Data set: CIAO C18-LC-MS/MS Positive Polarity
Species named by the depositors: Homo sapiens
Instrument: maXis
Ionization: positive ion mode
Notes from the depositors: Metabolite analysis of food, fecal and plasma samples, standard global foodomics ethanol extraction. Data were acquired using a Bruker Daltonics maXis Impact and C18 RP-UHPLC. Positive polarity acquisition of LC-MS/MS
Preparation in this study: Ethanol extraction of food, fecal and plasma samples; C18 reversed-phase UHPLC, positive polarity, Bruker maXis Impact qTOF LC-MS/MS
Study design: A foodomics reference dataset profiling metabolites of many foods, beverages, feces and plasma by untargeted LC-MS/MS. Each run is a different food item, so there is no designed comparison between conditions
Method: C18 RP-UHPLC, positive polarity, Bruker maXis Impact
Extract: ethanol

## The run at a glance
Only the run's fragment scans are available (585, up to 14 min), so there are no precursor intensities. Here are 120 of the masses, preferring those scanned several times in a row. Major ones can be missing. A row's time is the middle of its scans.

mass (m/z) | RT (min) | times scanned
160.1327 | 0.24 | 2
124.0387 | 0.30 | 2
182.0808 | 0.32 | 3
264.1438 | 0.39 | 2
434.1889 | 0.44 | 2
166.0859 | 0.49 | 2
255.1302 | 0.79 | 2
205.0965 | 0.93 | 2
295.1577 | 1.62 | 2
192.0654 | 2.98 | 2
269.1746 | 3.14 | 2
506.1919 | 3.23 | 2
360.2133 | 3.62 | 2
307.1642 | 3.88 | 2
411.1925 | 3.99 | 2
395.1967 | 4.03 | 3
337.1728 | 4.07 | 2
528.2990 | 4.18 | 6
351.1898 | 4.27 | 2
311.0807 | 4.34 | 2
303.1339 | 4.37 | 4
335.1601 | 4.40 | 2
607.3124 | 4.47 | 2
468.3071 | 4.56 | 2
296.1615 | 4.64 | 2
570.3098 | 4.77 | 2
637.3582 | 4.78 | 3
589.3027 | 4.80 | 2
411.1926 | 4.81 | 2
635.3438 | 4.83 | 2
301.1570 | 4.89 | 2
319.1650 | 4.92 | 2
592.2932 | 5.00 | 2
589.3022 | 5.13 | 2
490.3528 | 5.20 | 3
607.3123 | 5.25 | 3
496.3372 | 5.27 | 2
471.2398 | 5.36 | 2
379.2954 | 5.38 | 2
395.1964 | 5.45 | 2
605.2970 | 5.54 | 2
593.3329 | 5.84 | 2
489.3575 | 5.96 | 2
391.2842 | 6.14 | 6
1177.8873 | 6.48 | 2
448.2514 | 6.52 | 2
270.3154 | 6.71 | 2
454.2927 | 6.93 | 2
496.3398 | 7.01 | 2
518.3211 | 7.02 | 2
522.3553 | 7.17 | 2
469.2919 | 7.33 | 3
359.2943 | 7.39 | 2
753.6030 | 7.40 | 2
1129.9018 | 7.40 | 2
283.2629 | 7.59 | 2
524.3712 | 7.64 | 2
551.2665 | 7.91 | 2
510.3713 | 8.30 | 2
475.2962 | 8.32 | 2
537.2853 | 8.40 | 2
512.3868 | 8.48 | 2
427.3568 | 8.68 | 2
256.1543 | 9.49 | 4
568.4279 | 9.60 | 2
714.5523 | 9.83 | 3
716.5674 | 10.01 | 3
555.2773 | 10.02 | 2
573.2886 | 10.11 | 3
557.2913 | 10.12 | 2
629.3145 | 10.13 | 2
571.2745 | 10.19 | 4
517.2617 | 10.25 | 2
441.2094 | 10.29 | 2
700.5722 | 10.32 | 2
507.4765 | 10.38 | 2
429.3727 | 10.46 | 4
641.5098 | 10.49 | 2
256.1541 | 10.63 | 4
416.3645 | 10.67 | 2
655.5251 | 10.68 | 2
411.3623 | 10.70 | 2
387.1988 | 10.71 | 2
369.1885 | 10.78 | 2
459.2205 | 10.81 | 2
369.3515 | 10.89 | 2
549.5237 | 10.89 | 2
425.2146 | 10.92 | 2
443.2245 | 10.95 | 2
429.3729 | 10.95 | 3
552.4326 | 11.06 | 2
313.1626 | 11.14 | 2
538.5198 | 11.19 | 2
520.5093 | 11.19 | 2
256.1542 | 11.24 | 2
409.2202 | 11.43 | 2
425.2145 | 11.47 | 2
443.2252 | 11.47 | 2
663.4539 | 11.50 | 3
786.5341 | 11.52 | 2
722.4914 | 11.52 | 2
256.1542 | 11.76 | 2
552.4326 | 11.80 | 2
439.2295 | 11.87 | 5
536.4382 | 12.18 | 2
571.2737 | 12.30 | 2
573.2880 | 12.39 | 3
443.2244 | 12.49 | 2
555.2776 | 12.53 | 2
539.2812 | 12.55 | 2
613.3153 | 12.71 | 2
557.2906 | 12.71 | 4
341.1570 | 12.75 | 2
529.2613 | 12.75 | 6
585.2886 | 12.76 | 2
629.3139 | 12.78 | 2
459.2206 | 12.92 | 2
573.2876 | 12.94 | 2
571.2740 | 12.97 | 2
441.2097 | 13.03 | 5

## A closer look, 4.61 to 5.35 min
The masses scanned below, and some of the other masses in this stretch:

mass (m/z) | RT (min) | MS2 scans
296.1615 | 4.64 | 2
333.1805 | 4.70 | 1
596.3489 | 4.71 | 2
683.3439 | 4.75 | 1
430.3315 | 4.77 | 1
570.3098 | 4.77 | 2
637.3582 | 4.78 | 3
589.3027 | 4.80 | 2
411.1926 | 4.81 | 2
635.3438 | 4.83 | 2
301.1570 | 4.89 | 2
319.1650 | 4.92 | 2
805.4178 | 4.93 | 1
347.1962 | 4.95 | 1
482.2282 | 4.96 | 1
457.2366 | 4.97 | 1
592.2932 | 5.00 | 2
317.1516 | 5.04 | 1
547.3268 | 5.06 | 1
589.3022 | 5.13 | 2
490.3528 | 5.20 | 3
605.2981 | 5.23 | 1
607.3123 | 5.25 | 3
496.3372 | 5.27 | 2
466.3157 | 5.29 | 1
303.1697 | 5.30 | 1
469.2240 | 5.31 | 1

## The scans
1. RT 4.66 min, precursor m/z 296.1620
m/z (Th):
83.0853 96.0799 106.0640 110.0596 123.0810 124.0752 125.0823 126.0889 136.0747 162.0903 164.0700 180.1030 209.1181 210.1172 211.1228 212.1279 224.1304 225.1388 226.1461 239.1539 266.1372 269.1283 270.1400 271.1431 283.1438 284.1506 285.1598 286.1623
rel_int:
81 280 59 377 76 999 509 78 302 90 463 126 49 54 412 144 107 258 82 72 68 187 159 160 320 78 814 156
Small ions: 136.0747 C8H10NO+, 124.0752 C7H10NO+, 110.0596 C6H8NO+, 96.0799 C6H10N+, 83.0853 C6H11+.

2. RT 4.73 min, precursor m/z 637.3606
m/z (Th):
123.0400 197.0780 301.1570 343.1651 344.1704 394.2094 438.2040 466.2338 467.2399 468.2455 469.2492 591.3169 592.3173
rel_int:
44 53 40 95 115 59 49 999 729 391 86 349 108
Ion formula probably C35H49N4O7+. Confidence 0.69.
Peak formulas, by exact mass:
  468.2455: C26H34N3O5+ (C9H15NO2 lost)
  467.2399: C28H35O6+ (C7H14N4O lost)
  466.2338: C28H34O6+•
  394.2094: C23H28N3O3+
  344.1704: C19H24N2O4+•
  301.1570: C22H21O+

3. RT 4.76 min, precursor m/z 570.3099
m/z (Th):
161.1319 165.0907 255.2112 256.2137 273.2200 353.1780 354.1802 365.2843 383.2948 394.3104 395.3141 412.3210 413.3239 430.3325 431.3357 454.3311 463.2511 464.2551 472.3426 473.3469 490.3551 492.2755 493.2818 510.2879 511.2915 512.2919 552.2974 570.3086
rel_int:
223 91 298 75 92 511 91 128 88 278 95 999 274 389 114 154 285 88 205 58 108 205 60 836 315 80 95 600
C29H48NO8S+; most likely C29H47NO8S as [M+H]+. No structure assigned.

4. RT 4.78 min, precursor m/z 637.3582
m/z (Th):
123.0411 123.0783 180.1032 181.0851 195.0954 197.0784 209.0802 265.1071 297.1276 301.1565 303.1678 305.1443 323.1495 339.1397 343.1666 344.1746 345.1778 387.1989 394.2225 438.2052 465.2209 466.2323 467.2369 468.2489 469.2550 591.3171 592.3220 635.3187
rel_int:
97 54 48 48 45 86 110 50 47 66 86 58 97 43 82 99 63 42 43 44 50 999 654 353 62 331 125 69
Ion formula probably C35H49N4O7+. Confidence 0.69.
Peak formulas, by exact mass:
  468.2489: C28H36O6+•
  466.2323: C26H32N3O5+ (C9H17NO2 lost)
  344.1746: C22H22N3O+
  343.1666: C24H23O2+
  323.1495: C18H19N4O2+
  305.1443: C11H21N4O6+
  303.1678: C17H23N2O3+
  301.1565: C22H21O+
  265.1071: C15H13N4O+

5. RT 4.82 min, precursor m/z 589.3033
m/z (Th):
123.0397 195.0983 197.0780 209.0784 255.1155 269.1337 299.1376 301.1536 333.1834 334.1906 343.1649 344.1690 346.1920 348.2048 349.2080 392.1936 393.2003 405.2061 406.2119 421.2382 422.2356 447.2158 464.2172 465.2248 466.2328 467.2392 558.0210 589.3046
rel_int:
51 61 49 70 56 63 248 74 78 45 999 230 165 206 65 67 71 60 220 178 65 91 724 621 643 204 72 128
C33H41N4O6+; most likely C33H40N4O6 as [M+H]+. No structure assigned. Confidence 0.96. Likely class: Tetrapyrroles and derivatives.
Peak formulas, by exact mass:
  589.3046: precursor
  465.2248: C28H33O6+ (C5H8N4 lost)
  447.2158: C28H31O5+ (C5H10N4O lost)
  421.2382: C30H31NO+•
  393.2003: C20H29N2O6+ (C13H12N2 lost)
  392.1936: C23H26N3O3+ (C10H15NO3 lost)
  348.2048: C22H26N3O+
  346.1920: C24H26O2+•
  334.1906: C21H24N3O+
  333.1834: C23H25O2+
  301.1536: C17H21N2O3+
  299.1376: C17H19N2O3+
Structure candidates for C33H40N4O6 [M+H]+, most likely first:
  C=CC1=C(C)C(CC2=NC(=Cc3[nH]c(CC4NC(=O)C(C)=C4CC)c(C)c3CCC(=O)O)C(CCC(=O)O)=C2C)NC1=O, p=0.50
  something else, p=0.50

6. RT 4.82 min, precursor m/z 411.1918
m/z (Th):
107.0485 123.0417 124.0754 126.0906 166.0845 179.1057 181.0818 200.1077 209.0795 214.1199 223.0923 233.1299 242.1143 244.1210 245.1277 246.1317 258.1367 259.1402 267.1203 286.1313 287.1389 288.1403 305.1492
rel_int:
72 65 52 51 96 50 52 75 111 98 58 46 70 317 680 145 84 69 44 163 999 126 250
Small ions: 126.0906 C7H12NO+, 124.0754 C7H10NO+, 107.0485 C7H7O+.

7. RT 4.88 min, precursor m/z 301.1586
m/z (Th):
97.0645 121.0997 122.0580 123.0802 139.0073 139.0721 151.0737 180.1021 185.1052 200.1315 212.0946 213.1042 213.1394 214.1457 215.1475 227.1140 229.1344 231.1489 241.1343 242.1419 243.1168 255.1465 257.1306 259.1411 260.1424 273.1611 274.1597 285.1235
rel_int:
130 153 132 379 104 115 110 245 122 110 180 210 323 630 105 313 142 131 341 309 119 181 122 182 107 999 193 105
Small ions: 97.0645 C6H9O+.

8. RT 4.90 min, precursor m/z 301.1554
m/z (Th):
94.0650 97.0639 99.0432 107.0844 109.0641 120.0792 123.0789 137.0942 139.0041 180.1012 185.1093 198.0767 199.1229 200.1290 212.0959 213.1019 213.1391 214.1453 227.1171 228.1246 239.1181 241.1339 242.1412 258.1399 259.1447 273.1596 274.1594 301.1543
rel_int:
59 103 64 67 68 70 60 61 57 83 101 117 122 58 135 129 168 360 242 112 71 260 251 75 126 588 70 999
C17H21N2O3+; most likely C17H20N2O3 as [M+H]+. No structure assigned.

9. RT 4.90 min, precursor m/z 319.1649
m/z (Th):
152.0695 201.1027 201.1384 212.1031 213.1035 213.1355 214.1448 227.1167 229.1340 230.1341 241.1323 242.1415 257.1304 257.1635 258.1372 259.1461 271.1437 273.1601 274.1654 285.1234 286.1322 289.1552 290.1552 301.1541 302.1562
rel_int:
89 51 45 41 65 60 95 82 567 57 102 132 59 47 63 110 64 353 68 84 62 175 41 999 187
Ion formula probably C17H23N2O4+. This scan alone may not settle the call.

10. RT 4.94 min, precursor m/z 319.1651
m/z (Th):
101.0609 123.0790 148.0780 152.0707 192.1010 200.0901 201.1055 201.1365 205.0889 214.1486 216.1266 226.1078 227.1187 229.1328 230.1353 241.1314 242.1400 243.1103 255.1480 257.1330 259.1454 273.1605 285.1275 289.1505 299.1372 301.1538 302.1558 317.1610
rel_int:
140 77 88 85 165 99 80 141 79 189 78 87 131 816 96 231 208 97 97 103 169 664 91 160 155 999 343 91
C17H23N2O4+; most likely C17H22N2O4 as [M+H]+. No structure assigned. Confidence 0.78.
Peak formulas, by exact mass:
  301.1538: C17H21N2O3+ (H2O lost)
  255.1480: C16H19N2O+ (CH2O2 + H2O lost)
  242.1400: C15H18N2O+•
  241.1314: C15H17N2O+ (C2H6O3 lost)
  229.1328: C14H17N2O+ (C3H6O3 lost)
  200.0901: C9H14NO4+ (C8H9N lost)
  192.1010: C11H14NO2+ (C6H9NO2 lost)
  152.0707: C8H10NO2+ (C9H13NO2 lost)

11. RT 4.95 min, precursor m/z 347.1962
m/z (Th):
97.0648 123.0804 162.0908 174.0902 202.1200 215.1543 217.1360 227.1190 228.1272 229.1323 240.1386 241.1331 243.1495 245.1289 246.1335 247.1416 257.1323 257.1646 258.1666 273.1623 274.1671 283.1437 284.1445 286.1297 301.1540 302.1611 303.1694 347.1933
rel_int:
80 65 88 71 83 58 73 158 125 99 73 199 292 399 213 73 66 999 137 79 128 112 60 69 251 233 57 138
Mass differences fit C2H6O to 301.1540. Small ions: 97.0648 C6H9O+.

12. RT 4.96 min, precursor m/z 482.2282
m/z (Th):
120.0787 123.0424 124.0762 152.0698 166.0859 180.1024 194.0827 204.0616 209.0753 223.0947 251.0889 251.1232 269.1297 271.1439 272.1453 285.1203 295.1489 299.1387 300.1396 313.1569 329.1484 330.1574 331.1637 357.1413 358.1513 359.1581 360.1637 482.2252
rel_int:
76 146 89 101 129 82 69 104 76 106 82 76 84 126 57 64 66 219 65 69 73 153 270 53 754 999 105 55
C26H32N3O6+; most likely C26H31N3O6 as [M+H]+. No structure assigned. Confidence 0.75. Likely class: Tetrapyrroles and derivatives.
Peak formulas, by exact mass:
  482.2252: precursor
  359.1581: C19H23N2O5+ (C7H9NO lost)
  358.1513: C19H22N2O5+•
  331.1637: C18H23N2O4+ (C8H9NO2 lost)
  330.1574: C21H20N3O+ (C5H12O5 lost)
  329.1484: C18H21N2O4+ (C8H11NO2 lost)
  313.1569: C23H21O+ (C3H11N3O5 lost)
  251.1232: C9H19N2O6+
  223.0947: C12H15O4+
  166.0859: C9H12NO2+
  152.0698: C8H10NO2+

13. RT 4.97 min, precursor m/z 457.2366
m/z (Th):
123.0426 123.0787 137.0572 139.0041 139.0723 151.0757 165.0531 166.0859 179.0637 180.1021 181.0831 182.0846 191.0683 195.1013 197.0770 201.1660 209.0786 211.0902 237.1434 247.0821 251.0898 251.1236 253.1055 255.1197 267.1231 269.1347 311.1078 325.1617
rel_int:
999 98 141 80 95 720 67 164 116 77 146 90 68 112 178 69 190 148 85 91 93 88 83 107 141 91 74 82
Small ions: 166.0859 C9H12NO2+.

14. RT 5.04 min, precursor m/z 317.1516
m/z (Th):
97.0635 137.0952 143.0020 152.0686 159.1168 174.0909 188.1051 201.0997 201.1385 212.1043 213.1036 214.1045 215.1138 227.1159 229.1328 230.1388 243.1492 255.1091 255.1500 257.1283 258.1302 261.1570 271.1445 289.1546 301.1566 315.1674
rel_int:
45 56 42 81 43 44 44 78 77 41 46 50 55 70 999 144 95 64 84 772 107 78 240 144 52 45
Mass differences fit CO to 289.1546, CH2O2 to 271.1445, C2H4O2 to 257.1283. Small ions: 137.0952 C9H13O+.

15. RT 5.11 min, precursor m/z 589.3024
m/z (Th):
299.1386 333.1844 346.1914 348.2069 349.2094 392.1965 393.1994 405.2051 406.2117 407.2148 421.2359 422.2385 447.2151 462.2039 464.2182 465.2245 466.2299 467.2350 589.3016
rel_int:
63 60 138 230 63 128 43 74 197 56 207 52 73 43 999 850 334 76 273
C33H41N4O6+; most likely C33H40N4O6 as [M+H]+. No structure assigned. Confidence 0.87. Likely class: Tetrapyrroles and derivatives.
Peak formulas, by exact mass:
  589.3016: precursor
  465.2245: C28H33O6+ (C5H8N4 lost)
  464.2182: C31H30NO3+
  462.2039: C31H28NO3+
  447.2151: C28H31O5+ (C5H10N4O lost)
  405.2051: C26H29O4+ (C7H12N4O2 lost)
  348.2069: C24H28O2+•
  346.1914: C24H26O2+•
  333.1844: C23H25O2+
  299.1386: C17H19N2O3+
Structure candidates for C33H40N4O6 [M+H]+, most likely first:
  CC=C1C(=CC2=NC(=Cc3[nH]c(CC4NC(=O)C(CC)=C4C)c(C)c3CCC(=O)O)C(CCC(=O)O)=C2C)NC(=O)C1C (in silico), p=0.13
  something else, p=0.87

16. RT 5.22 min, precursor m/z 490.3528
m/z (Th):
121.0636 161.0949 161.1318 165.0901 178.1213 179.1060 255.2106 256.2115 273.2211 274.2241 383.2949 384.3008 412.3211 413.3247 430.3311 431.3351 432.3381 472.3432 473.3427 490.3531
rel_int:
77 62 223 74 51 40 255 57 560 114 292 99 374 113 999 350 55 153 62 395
Composition C29H48NO5+; not identified further.

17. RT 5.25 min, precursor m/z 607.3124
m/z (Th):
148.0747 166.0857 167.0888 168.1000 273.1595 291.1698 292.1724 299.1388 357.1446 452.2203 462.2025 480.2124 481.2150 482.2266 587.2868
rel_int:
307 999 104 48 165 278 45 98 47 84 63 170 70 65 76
Ion formula probably C33H43N4O7+. Confidence 0.88. Likely class: Tetrapyrroles and derivatives.
Peak formulas, by exact mass:
  482.2266: C26H32N3O6+ (C7H11NO lost)
  480.2124: C28H32O7+•
  462.2025: C31H28NO3+
  452.2203: C30H30NO3+
  291.1698: C16H23N2O3+
  166.0857: C9H12NO2+
  148.0747: C9H10NO+

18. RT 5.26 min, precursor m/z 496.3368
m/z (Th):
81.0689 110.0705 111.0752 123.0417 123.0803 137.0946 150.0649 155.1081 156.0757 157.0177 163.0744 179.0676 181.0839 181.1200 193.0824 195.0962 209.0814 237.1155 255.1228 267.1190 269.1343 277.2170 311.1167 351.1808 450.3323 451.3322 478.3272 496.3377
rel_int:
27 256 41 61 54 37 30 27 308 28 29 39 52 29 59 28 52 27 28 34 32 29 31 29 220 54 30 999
Small ions: 156.0757 C6H10N3O2+, 150.0649 C7H8N3O+, 110.0705 C5H8N3+.

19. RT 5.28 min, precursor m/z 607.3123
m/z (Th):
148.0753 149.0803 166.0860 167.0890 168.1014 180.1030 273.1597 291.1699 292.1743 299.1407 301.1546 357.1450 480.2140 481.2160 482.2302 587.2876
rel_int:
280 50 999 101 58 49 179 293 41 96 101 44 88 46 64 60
Ion formula probably C33H43N4O7+. Confidence 0.88. Likely class: Tetrapyrroles and derivatives.
Peak formulas, by exact mass:
  482.2302: C31H32NO4+
  480.2140: C31H30NO4+
  299.1407: C22H19O+
  291.1699: C16H23N2O3+
  168.1014: C9H14NO2+
  166.0860: C9H12NO2+
  148.0753: C9H10NO+

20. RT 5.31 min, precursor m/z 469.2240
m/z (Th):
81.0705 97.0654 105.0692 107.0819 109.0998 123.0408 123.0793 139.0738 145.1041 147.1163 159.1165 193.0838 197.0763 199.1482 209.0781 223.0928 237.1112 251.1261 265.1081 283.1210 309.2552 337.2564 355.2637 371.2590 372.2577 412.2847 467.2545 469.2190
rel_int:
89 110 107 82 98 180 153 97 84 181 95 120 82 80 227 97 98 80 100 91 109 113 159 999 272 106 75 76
Small ions: 159.1165 C12H15+, 147.1163 C11H15+, 105.0692 C8H9+.

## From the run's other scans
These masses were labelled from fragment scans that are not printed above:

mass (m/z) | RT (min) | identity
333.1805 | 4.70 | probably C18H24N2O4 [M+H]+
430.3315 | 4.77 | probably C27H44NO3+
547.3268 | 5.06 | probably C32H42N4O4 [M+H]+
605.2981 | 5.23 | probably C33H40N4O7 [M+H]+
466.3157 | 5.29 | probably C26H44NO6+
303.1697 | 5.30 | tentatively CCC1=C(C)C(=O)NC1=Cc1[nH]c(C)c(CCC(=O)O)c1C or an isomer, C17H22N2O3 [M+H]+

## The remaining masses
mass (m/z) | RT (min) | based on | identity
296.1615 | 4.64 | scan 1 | unlabelled
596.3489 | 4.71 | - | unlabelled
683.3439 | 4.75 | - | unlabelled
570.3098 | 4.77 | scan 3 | probably C29H47NO8S [M+H]+
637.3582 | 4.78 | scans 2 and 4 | tentatively C35H49N4O7+
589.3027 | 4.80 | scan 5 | probably C33H40N4O6 [M+H]+
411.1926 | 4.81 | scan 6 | unlabelled
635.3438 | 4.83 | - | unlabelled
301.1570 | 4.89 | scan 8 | probably C17H20N2O3 [M+H]+
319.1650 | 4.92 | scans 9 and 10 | probably C17H22N2O4 [M+H]+
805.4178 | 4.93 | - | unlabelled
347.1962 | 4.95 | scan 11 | unlabelled
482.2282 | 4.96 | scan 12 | probably C26H31N3O6 [M+H]+
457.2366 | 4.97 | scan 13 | unlabelled
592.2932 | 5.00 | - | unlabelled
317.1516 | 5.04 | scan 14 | unlabelled
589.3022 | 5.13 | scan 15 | probably C33H40N4O6 [M+H]+
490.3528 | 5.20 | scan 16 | probably C29H48NO5+
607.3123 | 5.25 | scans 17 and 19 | tentatively C33H43N4O7+
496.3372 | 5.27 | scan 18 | unlabelled
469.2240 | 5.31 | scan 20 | unlabelled